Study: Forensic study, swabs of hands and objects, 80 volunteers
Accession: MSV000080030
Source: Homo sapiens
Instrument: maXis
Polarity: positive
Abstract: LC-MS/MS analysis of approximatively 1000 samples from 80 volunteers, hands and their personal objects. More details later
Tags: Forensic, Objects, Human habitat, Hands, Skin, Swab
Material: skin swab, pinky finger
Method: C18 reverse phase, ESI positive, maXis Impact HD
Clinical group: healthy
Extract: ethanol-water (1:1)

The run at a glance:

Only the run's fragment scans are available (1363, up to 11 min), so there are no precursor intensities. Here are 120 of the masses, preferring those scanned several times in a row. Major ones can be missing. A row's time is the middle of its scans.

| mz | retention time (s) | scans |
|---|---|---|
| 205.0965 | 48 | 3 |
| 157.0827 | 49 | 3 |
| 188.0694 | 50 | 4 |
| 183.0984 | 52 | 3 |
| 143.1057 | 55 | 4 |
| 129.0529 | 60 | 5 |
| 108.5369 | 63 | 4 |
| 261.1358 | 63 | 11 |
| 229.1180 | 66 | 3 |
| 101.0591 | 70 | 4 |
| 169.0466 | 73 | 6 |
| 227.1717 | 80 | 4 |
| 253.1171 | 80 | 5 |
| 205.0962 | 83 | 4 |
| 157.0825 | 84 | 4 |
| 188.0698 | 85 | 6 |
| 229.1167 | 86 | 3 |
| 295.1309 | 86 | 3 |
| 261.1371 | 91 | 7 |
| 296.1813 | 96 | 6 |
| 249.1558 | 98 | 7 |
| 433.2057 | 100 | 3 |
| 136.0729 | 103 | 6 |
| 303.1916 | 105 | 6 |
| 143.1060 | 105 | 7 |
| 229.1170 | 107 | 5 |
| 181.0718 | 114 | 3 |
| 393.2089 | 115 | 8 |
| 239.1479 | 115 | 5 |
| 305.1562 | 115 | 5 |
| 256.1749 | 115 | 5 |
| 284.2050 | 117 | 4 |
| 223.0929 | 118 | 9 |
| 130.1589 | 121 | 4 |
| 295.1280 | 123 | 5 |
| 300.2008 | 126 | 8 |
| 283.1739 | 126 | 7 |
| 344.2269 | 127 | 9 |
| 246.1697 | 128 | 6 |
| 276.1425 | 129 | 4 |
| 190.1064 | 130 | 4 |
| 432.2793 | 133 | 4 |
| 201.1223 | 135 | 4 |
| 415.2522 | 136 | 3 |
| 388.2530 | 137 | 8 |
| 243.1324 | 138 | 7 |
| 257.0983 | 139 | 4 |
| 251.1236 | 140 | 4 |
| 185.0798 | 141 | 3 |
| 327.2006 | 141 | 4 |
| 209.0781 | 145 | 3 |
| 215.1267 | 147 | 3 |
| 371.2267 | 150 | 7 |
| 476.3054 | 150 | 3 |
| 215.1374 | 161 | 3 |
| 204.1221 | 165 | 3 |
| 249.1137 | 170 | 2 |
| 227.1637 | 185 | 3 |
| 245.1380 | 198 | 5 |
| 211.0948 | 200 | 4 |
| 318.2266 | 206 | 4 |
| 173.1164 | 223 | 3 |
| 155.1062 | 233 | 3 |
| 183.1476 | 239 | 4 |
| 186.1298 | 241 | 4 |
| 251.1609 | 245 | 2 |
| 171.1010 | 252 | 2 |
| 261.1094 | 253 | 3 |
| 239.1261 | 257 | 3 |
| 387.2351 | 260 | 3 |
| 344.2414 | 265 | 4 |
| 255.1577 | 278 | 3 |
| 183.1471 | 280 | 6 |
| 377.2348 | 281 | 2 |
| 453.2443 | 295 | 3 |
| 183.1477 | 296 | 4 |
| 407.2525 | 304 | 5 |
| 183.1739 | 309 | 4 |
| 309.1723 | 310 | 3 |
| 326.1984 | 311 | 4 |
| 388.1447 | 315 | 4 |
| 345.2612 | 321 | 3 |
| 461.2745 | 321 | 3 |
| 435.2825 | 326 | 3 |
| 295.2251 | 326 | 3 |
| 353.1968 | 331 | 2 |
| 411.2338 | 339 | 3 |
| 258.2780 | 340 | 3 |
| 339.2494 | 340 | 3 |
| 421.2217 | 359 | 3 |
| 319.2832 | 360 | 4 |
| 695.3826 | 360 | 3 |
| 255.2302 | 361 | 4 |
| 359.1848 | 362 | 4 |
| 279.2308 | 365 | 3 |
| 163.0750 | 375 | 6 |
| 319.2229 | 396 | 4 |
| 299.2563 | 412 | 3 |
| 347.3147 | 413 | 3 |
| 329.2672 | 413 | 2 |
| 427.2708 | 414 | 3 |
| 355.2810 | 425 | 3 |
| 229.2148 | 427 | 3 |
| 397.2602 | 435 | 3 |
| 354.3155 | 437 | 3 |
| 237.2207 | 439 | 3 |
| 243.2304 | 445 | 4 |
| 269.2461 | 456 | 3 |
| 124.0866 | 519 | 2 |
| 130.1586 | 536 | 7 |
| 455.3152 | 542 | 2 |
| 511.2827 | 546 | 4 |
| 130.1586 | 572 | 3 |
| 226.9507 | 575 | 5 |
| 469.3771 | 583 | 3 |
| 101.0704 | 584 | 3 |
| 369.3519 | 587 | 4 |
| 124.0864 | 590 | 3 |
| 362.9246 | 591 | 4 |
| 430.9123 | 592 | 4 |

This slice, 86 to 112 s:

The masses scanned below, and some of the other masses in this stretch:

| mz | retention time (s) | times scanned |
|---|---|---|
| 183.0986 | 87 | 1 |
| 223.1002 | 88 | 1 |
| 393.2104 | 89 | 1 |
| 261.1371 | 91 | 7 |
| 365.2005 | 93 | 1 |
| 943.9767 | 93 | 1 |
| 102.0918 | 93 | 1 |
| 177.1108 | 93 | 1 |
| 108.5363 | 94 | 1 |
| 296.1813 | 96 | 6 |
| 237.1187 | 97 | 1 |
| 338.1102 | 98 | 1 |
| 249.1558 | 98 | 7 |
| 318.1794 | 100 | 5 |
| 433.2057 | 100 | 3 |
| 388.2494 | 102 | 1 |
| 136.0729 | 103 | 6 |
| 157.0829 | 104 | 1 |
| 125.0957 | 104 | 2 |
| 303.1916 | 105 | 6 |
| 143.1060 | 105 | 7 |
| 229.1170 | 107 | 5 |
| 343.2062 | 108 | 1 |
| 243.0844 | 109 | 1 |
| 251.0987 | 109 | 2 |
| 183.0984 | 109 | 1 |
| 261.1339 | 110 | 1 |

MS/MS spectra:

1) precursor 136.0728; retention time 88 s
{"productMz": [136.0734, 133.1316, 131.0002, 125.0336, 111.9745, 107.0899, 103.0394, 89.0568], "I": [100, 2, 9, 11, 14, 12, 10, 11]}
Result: Best ion formula, uncertain: C6H11NNaO+. A better scan would help confirm this.

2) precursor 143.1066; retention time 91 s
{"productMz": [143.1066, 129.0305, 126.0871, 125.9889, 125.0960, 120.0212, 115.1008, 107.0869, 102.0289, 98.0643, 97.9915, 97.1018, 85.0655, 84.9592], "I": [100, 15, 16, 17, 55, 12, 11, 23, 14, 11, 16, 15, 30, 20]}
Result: Ion formula C8H15O2+; adduct and structure open.

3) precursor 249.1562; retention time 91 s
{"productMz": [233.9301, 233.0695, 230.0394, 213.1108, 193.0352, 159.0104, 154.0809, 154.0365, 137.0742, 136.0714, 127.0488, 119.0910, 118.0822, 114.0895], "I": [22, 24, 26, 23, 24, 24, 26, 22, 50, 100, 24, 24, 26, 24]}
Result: Best ion formula, uncertain: C12H22N2NaO2+. Another ion of the same compound would help confirm this. Some main peaks are unassigned, so the spectrum may be mixed.

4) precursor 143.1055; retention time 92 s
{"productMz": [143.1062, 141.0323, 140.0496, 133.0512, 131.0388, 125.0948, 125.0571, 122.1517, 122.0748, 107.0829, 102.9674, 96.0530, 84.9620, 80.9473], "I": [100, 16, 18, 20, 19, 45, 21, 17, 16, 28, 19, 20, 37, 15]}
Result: Best ion formula, uncertain: C8H15O2+. Some main peaks are unassigned, so the spectrum may be mixed.

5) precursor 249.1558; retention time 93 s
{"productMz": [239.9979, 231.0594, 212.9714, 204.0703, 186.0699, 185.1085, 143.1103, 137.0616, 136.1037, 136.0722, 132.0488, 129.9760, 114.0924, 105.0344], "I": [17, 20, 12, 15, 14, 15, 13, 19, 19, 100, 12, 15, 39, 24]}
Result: Best ion formula, uncertain: C12H22N2NaO2+. Another ion of the same compound would help confirm this.

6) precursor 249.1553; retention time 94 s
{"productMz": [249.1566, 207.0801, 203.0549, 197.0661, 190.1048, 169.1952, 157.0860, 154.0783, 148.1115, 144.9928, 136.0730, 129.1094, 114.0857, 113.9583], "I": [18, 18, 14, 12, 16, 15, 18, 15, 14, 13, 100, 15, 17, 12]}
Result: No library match. No formula scored well.

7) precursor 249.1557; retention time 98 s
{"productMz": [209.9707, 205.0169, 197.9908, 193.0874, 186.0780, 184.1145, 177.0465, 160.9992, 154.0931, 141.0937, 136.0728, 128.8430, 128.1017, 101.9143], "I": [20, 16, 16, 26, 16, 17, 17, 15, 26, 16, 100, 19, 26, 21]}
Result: Best ion formula, uncertain: C12H22N2NaO2+. Another ion of the same compound would help confirm this. Some main peaks are unassigned, so the spectrum may be mixed.

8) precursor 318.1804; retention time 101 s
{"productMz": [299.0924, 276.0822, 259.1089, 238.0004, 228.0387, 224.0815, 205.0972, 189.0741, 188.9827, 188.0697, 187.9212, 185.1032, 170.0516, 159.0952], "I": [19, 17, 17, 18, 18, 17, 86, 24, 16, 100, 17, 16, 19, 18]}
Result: Best ion formula, uncertain: C17H24N3O3+.

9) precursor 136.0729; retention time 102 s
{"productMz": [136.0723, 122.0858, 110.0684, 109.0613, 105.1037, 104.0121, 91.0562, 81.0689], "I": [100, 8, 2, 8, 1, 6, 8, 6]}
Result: Best ion formula, uncertain: C6H11NNaO+.

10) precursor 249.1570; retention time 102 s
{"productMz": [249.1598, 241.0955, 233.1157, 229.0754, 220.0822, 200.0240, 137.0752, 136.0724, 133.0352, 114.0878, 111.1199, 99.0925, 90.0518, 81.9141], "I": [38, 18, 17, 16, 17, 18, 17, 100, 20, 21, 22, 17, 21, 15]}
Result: Best ion formula, uncertain: C12H22N2NaO2+. Another ion of the same compound would help confirm this. Some main peaks are unassigned, so the spectrum may be mixed.

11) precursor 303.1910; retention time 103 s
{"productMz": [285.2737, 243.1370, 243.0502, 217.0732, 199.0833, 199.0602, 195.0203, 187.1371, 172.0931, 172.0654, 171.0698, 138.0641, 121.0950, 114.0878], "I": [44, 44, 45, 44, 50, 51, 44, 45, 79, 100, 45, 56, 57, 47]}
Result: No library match. No formula scored well.

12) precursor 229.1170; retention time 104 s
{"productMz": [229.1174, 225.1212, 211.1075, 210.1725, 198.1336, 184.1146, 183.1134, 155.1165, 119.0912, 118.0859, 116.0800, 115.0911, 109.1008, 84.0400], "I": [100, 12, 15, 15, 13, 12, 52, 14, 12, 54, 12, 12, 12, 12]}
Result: C10H17N2O4+; most likely C10H16N2O4 as [M+H]+. No structure assigned.

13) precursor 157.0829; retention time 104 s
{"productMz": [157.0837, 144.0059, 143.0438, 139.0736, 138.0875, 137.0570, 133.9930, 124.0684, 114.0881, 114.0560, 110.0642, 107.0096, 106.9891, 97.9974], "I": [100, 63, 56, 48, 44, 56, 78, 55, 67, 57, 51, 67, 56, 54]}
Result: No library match. No formula scored well. Mass differences fit H2O to 139.0736.

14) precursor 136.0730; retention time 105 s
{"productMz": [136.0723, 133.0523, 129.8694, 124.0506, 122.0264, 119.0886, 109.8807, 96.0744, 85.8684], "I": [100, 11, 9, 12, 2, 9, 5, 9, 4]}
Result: Best ion formula, uncertain: C6H11NNaO+. A better scan would help confirm this.

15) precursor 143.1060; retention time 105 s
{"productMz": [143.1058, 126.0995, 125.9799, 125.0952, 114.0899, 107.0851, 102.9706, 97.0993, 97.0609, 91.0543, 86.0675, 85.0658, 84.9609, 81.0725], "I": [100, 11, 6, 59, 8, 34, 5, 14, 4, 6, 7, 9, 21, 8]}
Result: C8H15O2+; most likely C8H14O2 as [M+H]+. No structure assigned. A better scan would help confirm this.
Annotated peaks: 143.1058 = precursor | 125.0952 = C8H13O+ | 107.0851 = C8H11+ | 91.0543 = C7H7+

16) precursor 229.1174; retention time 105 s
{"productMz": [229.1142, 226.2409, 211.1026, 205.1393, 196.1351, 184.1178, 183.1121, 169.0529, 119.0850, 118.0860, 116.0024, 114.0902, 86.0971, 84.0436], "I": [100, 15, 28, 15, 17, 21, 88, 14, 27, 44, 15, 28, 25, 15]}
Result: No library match. Candidate ion formulas, none certain: C10H17N2O4+, score 0.57. Top candidate: [M+H]+ of C10H16N2O4. Assuming C10H17N2O4+: peaks explained: 183.1121 C9H15N2O2+, 119.0850 C9H11+, 118.0860 C5H12NO2+, 114.0902 C6H12NO+, 86.0971 C5H12N+, 84.0436 C4H6NO+. Mass differences fit CH2O2 to 183.1121.

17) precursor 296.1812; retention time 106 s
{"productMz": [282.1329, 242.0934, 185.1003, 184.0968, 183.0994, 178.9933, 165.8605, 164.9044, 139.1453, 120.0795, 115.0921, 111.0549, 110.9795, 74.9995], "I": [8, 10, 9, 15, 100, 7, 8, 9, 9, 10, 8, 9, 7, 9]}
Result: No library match. No formula scored well.

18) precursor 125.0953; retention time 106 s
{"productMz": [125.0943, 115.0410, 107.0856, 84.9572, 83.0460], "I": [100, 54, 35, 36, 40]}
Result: Elutes with scan 15, and together they fit one molecule, C8H14O2, as [M+H]+ there and [M+H-H2O]+ here. That would make the ion C8H13O+.

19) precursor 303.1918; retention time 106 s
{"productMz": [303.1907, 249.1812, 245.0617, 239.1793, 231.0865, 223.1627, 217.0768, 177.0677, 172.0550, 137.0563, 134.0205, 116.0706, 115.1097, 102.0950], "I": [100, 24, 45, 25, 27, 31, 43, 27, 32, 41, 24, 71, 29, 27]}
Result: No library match. No formula scored well. Fragments with one fitting formula: 116.0706 C5H10NO2+.

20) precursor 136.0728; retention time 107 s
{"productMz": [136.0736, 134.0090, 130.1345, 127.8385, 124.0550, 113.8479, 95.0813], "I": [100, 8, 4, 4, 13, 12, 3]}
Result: Best ion formula, uncertain: C6H11NNaO+. A better scan would help confirm this.

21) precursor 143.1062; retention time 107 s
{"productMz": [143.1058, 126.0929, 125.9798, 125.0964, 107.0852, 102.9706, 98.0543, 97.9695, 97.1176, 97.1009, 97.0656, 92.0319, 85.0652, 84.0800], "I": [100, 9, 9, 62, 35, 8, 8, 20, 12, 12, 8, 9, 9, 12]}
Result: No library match. No formula scored well. Mass differences fit H2O to 125.0964, 2 H2O to 107.0852, CH2O2 to 97.1009, C2H6O to 97.0656. Fragments with one fitting formula: 125.0964 C8H13O+, 97.1009 C7H13+, 97.0656 C6H9O+, 85.0652 C5H9O+, 84.0800 C5H10N+.

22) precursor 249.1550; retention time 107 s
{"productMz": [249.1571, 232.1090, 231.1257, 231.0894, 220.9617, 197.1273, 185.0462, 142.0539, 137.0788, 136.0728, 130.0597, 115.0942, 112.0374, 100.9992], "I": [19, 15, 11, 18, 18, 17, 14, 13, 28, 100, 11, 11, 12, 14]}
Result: Best ion formula, uncertain: C12H22N2NaO2+. Another ion of the same compound would help confirm this.

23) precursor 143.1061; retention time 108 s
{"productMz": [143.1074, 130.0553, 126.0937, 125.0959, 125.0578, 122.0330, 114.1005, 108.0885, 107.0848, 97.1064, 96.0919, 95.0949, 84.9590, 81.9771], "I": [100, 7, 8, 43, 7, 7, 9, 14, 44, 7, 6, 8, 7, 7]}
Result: Ion formula C8H15O2+; adduct and structure open.

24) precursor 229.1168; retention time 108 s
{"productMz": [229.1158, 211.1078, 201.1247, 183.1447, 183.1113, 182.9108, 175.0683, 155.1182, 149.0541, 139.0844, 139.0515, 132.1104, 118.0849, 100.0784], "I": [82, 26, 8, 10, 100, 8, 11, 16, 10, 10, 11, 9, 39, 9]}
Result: C10H17N2O4+; most likely C10H16N2O4 as [M+H]+. No structure assigned. Likely class: Carboxylic acids and derivatives.
Chance of each structure for C10H16N2O4 [M+H]+: Pyroglutamylvaline, CC(C)C(NC(=O)C1CCC(=O)N1)C(=O)O 0.21 | other 0.79
Annotated peaks: 229.1158 = precursor | 211.1078 = C10H15N2O3+ | 183.1113 = C9H15N2O2+ | 155.1182 = C8H15N2O+ | 149.0541 = C4H9N2O4+ | 118.0849 = C5H12NO2+

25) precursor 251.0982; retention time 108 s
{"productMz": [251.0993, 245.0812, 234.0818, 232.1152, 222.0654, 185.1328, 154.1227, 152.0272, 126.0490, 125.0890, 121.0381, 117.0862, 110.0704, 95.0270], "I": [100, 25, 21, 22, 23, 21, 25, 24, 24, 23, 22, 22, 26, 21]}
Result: Comes out with scan 12, and the two masses fit one molecule, C10H16N2O4, as [M+H]+ there and [M+Na]+ here. So this ion is probably C10H16N2NaO4+.

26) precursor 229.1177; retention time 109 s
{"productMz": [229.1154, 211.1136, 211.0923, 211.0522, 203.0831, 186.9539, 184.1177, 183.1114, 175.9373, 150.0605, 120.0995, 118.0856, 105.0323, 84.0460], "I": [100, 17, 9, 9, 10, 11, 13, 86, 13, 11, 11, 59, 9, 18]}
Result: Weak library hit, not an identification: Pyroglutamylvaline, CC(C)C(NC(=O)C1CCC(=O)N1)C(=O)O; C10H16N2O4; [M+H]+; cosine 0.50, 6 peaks. Candidate ion formulas, none certain: C10H17N2O4+, score 0.57. Top candidate: [M+H]+ of C10H16N2O4. Assuming C10H17N2O4+: peaks explained: 183.1114 C9H15N2O2+, 118.0856 C5H12NO2+, 105.0323 C7H5O+. Mass differences fit CH2O2 to 183.1114.

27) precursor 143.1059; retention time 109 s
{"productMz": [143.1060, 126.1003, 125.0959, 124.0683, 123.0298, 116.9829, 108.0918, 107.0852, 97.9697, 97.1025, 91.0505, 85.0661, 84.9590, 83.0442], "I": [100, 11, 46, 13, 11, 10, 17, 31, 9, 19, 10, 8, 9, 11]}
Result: Ion formula C8H15O2+; adduct and structure open. A better scan would help confirm this.

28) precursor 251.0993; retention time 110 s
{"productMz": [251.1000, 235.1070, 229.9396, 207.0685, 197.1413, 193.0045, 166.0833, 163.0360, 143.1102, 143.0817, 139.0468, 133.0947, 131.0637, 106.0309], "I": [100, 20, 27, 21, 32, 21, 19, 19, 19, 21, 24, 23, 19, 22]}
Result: Elutes with scan 12, and the two masses fit one molecule, C10H16N2O4, as [M+H]+ there and [M+Na]+ here. That would make the ion C10H16N2NaO4+.

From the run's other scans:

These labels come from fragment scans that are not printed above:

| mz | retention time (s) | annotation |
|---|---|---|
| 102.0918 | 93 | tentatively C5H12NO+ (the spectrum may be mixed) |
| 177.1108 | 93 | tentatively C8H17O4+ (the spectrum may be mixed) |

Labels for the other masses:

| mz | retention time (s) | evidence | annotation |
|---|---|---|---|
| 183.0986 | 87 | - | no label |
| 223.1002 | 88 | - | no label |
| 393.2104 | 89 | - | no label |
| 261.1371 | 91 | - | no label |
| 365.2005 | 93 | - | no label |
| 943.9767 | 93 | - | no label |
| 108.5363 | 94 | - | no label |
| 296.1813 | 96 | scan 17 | no label |
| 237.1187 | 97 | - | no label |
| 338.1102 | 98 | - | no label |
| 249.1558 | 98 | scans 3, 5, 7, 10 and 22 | tentatively C12H22N2NaO2+ (the spectrum may be mixed) |
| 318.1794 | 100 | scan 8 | tentatively C17H24N3O3+ |
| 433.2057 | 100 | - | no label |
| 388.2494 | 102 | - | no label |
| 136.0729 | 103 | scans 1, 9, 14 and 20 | tentatively C6H11NNaO+ |
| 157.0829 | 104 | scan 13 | no label |
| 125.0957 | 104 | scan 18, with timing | probably [M+H-H2O]+ of the molecule that gives 143.1060 (C8H14O2) |
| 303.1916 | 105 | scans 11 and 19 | no label |
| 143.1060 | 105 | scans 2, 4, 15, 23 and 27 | probably C8H14O2 [M+H]+ |
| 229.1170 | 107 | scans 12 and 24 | probably C10H16N2O4 [M+H]+ |
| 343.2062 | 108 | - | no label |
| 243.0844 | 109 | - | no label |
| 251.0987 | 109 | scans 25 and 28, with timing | probably [M+Na]+ of the molecule that gives 229.1170 (C10H16N2O4) |
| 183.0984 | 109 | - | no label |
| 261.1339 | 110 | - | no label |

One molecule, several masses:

- At 105 s, 2 masses probably come from one molecule, C8H14O2: 143.1060 [M+H]+ and 125.0957 [M+H-H2O]+.
- At 107 s, 2 masses probably come from one molecule, C10H16N2O4: 229.1170 [M+H]+ and 251.0987 [M+Na]+.